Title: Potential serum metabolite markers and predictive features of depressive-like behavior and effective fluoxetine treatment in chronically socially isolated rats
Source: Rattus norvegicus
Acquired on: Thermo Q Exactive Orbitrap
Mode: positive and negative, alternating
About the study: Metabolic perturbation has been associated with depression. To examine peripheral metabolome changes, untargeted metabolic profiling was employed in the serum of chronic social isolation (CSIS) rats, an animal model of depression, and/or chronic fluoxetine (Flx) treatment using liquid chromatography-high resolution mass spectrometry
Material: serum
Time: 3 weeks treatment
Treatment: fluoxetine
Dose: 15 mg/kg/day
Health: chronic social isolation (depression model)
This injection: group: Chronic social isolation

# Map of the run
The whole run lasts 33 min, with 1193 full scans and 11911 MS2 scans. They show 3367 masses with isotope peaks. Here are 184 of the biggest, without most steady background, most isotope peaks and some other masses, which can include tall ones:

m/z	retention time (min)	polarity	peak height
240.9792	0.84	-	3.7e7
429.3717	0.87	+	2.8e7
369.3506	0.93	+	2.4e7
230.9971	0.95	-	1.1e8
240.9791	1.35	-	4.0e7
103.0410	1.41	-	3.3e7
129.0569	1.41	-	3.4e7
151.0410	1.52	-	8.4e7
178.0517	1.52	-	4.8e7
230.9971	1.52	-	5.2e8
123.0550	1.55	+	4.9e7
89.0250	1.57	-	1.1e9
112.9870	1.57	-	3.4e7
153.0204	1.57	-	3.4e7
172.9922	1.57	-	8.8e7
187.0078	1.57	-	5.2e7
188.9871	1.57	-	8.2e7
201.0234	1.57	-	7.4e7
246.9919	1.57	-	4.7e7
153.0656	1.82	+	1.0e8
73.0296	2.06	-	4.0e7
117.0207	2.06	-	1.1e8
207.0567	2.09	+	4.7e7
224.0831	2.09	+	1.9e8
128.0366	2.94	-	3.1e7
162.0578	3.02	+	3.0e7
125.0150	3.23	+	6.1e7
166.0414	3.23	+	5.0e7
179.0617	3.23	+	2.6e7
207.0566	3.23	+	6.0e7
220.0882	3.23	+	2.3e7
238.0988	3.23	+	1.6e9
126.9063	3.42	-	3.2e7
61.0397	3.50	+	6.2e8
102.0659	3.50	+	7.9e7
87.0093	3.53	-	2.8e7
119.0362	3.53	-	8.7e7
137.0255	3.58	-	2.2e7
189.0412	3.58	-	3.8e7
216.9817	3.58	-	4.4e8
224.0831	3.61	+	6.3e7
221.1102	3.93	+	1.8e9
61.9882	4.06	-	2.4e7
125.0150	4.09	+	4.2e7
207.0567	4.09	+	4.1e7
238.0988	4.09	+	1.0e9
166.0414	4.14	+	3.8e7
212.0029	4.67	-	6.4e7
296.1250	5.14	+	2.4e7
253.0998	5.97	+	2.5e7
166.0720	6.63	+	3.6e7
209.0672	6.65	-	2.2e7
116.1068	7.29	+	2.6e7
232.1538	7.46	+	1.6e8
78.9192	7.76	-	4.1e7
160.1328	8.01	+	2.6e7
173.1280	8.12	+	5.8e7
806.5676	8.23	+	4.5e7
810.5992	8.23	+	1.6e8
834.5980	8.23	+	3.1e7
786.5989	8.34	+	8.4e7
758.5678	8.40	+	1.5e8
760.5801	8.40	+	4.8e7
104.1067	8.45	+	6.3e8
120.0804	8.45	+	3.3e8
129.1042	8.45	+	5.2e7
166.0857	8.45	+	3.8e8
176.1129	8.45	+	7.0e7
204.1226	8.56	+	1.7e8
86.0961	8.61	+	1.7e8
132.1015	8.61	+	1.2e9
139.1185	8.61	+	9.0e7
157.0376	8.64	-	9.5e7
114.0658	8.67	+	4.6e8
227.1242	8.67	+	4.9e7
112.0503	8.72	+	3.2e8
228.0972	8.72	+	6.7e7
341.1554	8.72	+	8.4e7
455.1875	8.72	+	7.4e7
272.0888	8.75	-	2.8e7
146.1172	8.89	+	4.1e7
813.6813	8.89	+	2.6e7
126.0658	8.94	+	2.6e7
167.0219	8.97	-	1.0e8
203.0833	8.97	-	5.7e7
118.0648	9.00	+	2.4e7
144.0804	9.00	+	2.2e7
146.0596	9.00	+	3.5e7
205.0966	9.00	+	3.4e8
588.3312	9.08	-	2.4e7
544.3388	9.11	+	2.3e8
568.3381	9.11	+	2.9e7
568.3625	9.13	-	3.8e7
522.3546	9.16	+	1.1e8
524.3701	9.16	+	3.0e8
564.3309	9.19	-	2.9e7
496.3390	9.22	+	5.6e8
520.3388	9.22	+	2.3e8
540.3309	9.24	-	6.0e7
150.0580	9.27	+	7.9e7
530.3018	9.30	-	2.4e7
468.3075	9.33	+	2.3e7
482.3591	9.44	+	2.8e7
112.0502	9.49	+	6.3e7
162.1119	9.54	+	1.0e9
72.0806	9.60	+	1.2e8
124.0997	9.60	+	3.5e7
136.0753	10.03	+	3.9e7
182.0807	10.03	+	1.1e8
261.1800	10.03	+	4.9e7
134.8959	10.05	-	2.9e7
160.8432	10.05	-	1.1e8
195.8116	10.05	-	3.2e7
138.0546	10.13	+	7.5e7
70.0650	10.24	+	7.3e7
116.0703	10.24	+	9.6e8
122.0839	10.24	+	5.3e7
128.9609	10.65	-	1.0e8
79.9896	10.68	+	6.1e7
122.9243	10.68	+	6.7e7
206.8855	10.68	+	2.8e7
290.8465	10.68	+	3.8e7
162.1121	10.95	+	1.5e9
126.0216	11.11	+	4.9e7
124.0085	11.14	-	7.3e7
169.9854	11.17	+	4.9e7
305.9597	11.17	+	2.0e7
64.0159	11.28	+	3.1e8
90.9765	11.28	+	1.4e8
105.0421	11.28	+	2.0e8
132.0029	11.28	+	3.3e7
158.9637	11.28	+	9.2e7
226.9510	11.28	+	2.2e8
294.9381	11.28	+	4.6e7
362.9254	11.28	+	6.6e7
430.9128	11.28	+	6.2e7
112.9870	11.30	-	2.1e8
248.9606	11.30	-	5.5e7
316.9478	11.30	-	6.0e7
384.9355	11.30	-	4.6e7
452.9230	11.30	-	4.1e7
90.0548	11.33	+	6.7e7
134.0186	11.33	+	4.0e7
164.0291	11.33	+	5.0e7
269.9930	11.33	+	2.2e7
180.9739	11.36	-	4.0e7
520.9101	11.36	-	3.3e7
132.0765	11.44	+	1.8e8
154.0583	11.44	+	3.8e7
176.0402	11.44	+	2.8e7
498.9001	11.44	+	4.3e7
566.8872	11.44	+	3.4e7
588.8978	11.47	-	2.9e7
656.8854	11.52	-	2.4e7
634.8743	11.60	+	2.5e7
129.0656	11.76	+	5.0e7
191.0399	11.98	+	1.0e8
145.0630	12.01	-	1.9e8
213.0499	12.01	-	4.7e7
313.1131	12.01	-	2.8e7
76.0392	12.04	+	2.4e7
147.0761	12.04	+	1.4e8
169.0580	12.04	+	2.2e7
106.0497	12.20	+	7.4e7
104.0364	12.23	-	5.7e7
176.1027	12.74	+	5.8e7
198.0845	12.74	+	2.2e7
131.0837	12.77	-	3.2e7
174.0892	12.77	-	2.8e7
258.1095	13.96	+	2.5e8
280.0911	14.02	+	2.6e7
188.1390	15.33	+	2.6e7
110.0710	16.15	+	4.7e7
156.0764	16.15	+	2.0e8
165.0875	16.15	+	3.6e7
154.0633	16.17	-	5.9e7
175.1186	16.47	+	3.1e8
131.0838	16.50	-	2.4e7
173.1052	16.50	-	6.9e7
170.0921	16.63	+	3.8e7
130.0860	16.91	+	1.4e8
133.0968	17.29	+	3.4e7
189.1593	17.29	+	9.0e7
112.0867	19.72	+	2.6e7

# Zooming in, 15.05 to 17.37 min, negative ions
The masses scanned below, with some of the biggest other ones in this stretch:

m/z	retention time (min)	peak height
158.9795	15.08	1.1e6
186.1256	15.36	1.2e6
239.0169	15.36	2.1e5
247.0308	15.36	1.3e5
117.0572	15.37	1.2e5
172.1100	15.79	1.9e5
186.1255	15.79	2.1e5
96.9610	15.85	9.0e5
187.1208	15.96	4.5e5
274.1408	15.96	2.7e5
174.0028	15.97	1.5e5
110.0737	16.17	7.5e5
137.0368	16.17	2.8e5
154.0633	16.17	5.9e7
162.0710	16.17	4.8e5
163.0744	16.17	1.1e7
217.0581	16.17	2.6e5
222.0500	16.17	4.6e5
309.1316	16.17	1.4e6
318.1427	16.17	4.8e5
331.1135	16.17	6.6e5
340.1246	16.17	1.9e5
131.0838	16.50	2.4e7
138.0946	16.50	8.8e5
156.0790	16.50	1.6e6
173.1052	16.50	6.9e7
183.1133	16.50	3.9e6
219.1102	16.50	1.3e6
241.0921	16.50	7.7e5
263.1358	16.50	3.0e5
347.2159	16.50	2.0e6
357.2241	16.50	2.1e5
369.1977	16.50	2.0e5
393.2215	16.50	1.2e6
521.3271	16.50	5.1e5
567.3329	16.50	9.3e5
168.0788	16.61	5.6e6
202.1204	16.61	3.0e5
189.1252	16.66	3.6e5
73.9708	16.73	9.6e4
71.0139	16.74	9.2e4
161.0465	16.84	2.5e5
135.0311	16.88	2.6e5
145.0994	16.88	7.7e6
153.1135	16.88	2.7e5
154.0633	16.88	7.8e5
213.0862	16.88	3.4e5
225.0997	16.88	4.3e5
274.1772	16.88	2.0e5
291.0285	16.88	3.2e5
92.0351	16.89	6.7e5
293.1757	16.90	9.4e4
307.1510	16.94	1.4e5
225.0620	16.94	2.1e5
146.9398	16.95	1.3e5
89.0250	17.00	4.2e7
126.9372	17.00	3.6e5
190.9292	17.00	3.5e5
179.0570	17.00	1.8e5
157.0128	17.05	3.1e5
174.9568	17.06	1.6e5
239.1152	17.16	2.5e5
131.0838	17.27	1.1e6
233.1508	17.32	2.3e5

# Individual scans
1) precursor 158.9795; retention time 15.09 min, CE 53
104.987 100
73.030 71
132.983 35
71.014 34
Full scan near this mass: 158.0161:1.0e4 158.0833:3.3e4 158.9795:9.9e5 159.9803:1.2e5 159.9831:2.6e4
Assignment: Reads as inorganic or metal-containing ion. A better scan would help confirm this. (p = 0.78)

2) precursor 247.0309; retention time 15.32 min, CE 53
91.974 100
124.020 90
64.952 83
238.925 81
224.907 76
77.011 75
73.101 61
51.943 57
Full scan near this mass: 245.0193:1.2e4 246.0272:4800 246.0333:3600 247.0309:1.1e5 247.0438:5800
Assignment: Reads as inorganic or metal-containing ion. (p = 0.65)

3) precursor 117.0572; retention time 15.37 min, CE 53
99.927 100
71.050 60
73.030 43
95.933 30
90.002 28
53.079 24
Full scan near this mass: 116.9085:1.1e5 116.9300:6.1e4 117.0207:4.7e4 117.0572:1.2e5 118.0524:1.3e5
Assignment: Not annotated. The spectrum may be mixed.

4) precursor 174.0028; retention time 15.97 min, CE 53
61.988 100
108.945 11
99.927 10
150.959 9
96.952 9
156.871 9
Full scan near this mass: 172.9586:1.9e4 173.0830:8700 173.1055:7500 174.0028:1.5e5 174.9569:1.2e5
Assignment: Reads as inorganic or metal-containing ion. (p = 0.65)

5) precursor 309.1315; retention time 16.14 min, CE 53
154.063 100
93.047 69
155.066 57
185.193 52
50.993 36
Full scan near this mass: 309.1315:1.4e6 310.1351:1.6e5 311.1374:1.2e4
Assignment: Ion formula C12H17N6O4-; adduct and structure open. (p = 0.91). Likely class: Carboxylic acids and derivatives. Another ion of the same compound would help confirm this.
Peak formulas, by exact mass:
  93.047 = C5H5N2-
  154.063 = C6H8N3O2-

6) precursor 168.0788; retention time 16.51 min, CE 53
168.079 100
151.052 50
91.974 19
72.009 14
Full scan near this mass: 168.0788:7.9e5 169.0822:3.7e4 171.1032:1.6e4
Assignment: Likely formula C7H11N3O2 ([M-H]-, ion C7H10N3O2-). (p = 0.91).
Chance of each structure for C7H11N3O2 [M-H]-:
  3-methylhistidine, Cn1cncc1CC(N)C(=O)O: 0.24
  1-Methyl-L-histidine, Cn1cnc(CC(N)C(=O)O)c1: 0.23
  not listed: 0.53
Peak formulas, by exact mass:
  72.009 = C2H2NO2-
  151.052 = C7H7N2O2-
  168.079 = precursor

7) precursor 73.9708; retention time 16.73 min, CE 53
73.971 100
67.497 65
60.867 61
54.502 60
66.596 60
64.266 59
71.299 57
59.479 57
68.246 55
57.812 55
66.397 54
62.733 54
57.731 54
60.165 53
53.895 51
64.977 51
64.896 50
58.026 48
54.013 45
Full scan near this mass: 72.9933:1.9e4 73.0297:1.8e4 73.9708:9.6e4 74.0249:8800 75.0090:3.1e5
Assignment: Reads as inorganic or metal-containing ion. (p = 0.65)

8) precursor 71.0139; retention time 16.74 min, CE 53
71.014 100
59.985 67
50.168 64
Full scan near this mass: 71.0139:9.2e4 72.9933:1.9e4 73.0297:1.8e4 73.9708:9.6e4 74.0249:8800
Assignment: Tentative composition C3H3O2-. Another ion of the same compound would help confirm this. Much of the strong signal is not assigned to this ion.

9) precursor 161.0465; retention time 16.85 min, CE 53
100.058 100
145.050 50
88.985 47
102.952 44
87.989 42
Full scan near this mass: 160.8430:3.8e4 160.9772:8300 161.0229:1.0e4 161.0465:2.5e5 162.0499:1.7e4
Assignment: Tentative composition C7H5N4O-. Another ion of the same compound would help confirm this. Much of the strong signal is not assigned to this ion.

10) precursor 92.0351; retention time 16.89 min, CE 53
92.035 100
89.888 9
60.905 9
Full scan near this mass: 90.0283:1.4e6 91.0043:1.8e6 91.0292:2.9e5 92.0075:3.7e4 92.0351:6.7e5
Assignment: Tentative composition C2H6NO3-. A better scan would help confirm this.

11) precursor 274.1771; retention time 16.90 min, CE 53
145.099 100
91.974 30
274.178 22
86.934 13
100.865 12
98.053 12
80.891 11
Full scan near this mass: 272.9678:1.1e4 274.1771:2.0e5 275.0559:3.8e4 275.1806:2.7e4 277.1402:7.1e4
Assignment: Tentative composition C12H24N3O4-. (p = 0.80). Likely class: Carboxylic acids and derivatives. A better scan would help confirm this.
Peak formulas, by exact mass:
  145.099 = C6H13N2O2-
  274.178 = precursor

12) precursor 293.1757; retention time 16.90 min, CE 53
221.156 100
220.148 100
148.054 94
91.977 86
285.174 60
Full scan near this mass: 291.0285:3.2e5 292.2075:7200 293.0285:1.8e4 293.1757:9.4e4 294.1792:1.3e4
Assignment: Tentative composition C17H25O4-.

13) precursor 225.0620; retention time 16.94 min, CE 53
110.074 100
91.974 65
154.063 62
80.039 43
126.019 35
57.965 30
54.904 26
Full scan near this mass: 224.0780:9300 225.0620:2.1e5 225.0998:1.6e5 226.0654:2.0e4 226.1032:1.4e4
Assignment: Tentative composition C8H9N4O4-. Another ion of the same compound would help confirm this.

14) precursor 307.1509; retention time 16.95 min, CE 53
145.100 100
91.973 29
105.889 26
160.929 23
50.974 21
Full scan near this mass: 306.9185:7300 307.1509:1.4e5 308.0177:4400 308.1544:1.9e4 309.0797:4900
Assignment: Tentative composition C12H23N2O7-. A better scan would help confirm this. (p = 0.72).
Chance of each structure for C12H24N2O7 [M-H]-:
  fructosyl-lysine, NC(CCCCNCC(=O)C(O)C(O)C(O)CO)C(=O)O: 0.30
  NCCCCC(NC1OC(CO)C(O)C(O)C1O)C(=O)O: 0.04
  not listed: 0.66
Peak formulas, by exact mass:
  145.100 = C6H13N2O2-

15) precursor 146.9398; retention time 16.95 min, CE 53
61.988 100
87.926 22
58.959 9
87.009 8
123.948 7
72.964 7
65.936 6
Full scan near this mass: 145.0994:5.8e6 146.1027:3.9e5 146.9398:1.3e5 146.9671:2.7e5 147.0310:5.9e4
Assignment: Reads as inorganic or metal-containing ion. A better scan would help confirm this. (p = 0.78) The spectrum may be mixed.

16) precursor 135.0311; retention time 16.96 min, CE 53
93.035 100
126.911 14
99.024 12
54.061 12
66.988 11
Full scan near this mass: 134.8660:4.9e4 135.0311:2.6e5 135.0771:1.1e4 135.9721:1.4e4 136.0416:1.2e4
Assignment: Tentative composition C5H3N4O-. Much of the strong signal is not assigned to this ion.

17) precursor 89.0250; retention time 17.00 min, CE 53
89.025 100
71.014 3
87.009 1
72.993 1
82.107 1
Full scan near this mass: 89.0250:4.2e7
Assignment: Likely formula C3H6O3 ([M-H]-, ion C3H5O3-). (p = 0.84).
Chance of each structure for C3H6O3 [M-H]-:
  Lactic acid, CC(O)C(=O)O: 0.17
  1,1-dihydroxypropan-2-one, CC(=O)C(O)O: 0.08
  Dihydroxyacetone, O=C(CO)CO: 0.06
  prop-2-ene-1,1,2-triol, C=C(O)C(O)O: 0.05
  3,3-dihydroxypropanal, O=CCC(O)O: 0.04
  not listed: 0.60
Peak formulas, by exact mass:
  71.014 = C3H3O2-
  72.993 = C2HO3-
  89.025 = precursor

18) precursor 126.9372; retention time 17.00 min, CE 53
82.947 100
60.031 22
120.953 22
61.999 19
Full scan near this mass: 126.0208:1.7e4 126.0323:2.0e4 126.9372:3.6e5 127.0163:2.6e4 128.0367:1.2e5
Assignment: Reads as inorganic or metal-containing ion. (p = 0.65)

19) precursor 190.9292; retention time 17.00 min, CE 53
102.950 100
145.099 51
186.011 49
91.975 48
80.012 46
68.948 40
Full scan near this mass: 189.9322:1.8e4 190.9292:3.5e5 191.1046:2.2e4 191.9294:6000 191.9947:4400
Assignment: Reads as inorganic or metal-containing ion. A better scan would help confirm this. (p = 0.78)

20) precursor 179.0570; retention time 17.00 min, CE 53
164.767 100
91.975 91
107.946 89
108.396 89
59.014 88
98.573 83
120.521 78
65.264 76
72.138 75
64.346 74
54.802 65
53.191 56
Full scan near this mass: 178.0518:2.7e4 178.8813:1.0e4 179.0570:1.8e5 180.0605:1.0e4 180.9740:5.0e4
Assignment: Tentative composition C7H7N4O2-. A better scan would help confirm this. Much of the strong signal is not assigned to this ion.

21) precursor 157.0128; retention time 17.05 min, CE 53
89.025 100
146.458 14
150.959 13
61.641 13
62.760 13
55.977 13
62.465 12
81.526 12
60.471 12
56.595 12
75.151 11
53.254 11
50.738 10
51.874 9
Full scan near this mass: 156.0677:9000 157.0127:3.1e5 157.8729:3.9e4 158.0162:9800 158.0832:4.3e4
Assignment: Tentative composition C5H2N4NaO-. Another ion of the same compound would help confirm this. Much of the strong signal is not assigned to this ion.

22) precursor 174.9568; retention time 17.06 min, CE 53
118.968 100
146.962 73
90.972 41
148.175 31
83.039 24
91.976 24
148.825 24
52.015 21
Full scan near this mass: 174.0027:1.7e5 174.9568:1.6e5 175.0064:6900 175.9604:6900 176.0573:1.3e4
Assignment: Reads as inorganic or metal-containing ion. (p = 0.80)

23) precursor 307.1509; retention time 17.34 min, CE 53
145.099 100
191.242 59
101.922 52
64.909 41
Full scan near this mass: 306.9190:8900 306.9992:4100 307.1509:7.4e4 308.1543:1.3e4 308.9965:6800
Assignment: Tentative composition C12H23N2O7-. A better scan would help confirm this. Much of the strong signal is not assigned to this ion.

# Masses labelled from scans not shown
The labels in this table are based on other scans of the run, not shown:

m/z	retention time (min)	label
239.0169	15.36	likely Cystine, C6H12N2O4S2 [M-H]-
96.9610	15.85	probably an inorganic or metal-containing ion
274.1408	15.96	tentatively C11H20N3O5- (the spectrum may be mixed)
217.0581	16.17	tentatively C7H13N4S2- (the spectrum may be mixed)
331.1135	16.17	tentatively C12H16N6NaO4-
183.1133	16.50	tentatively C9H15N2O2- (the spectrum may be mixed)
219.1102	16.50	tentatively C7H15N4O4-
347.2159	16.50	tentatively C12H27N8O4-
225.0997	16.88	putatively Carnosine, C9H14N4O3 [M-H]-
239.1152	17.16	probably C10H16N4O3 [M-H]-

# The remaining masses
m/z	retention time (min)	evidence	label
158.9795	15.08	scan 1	probably an inorganic or metal-containing ion
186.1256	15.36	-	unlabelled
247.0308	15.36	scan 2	probably an inorganic or metal-containing ion
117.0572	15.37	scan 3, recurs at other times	unlabelled (perhaps background, or a peak's tail)
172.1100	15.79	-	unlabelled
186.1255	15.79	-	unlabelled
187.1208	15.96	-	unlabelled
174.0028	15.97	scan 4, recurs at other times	probably an inorganic or metal-containing ion (perhaps background, or a peak's tail)
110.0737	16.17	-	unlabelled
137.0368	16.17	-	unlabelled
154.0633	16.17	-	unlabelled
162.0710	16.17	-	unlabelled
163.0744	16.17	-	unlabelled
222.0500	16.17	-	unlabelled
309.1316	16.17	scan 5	probably C12H17N6O4-
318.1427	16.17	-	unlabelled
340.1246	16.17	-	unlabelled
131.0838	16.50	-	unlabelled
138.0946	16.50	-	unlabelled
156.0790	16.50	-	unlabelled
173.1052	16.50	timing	probably [M-H]- of the molecule that gives 219.1102 (tentatively C6H14N4O2)
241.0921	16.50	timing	probably [M-H+HCOONa]- of the molecule that gives 219.1102 (tentatively C6H14N4O2)
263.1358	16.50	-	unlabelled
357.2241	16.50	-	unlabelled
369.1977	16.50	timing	probably [M+Na-2H]- of the molecule that gives 347.2159 (tentatively C12H28N8O4)
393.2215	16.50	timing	probably [M+HCOO]- of the molecule that gives 347.2159 (tentatively C12H28N8O4)
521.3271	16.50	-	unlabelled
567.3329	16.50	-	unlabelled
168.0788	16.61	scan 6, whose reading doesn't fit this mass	unlabelled
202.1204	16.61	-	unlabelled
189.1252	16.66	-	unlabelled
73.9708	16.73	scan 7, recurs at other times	probably an inorganic or metal-containing ion (perhaps background, or a peak's tail)
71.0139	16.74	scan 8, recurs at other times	tentatively C3H3O2- (the spectrum may be mixed) (perhaps background, or a peak's tail)
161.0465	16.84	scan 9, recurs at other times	tentatively C7H5N4O- (the spectrum may be mixed) (perhaps background, or a peak's tail)
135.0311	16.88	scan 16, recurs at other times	tentatively C5H3N4O- (the spectrum may be mixed) (perhaps background, or a peak's tail)
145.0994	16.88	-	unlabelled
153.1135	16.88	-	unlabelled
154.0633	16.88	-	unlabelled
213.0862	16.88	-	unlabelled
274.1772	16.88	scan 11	tentatively C12H24N3O4-
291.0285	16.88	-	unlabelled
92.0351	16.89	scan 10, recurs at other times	tentatively C2H6NO3- (perhaps background, or a peak's tail)
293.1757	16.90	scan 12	tentatively C17H25O4-
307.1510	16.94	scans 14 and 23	tentatively C12H23N2O7-
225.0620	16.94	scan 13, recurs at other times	tentatively C8H9N4O4- (perhaps background, or a peak's tail)
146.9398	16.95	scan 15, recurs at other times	probably an inorganic or metal-containing ion (perhaps background, or a peak's tail)
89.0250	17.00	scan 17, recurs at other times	probably C3H6O3 [M-H]- (perhaps background, or a peak's tail)
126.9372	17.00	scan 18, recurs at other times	probably an inorganic or metal-containing ion (perhaps background, or a peak's tail)
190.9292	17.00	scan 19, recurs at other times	probably an inorganic or metal-containing ion (perhaps background, or a peak's tail)
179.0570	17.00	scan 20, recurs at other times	tentatively C7H7N4O2- (the spectrum may be mixed) (perhaps background, or a peak's tail)
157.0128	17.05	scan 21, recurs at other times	tentatively C5H2N4NaO- (the spectrum may be mixed) (perhaps background, or a peak's tail)
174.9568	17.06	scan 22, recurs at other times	probably an inorganic or metal-containing ion (perhaps background, or a peak's tail)
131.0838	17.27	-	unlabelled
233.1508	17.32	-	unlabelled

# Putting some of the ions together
- At 16.50 min, 3 masses probably come from one molecule, C12H28N8O4: 347.2159 [M-H]-, 393.2215 [M+HCOO]- and 369.1977 [M+Na-2H]-.
- At 16.50 min, 3 masses probably come from one molecule, C6H14N4O2: 219.1102 [M+HCOO]-, 173.1052 [M-H]- and 241.0921 [M-H+HCOONa]-.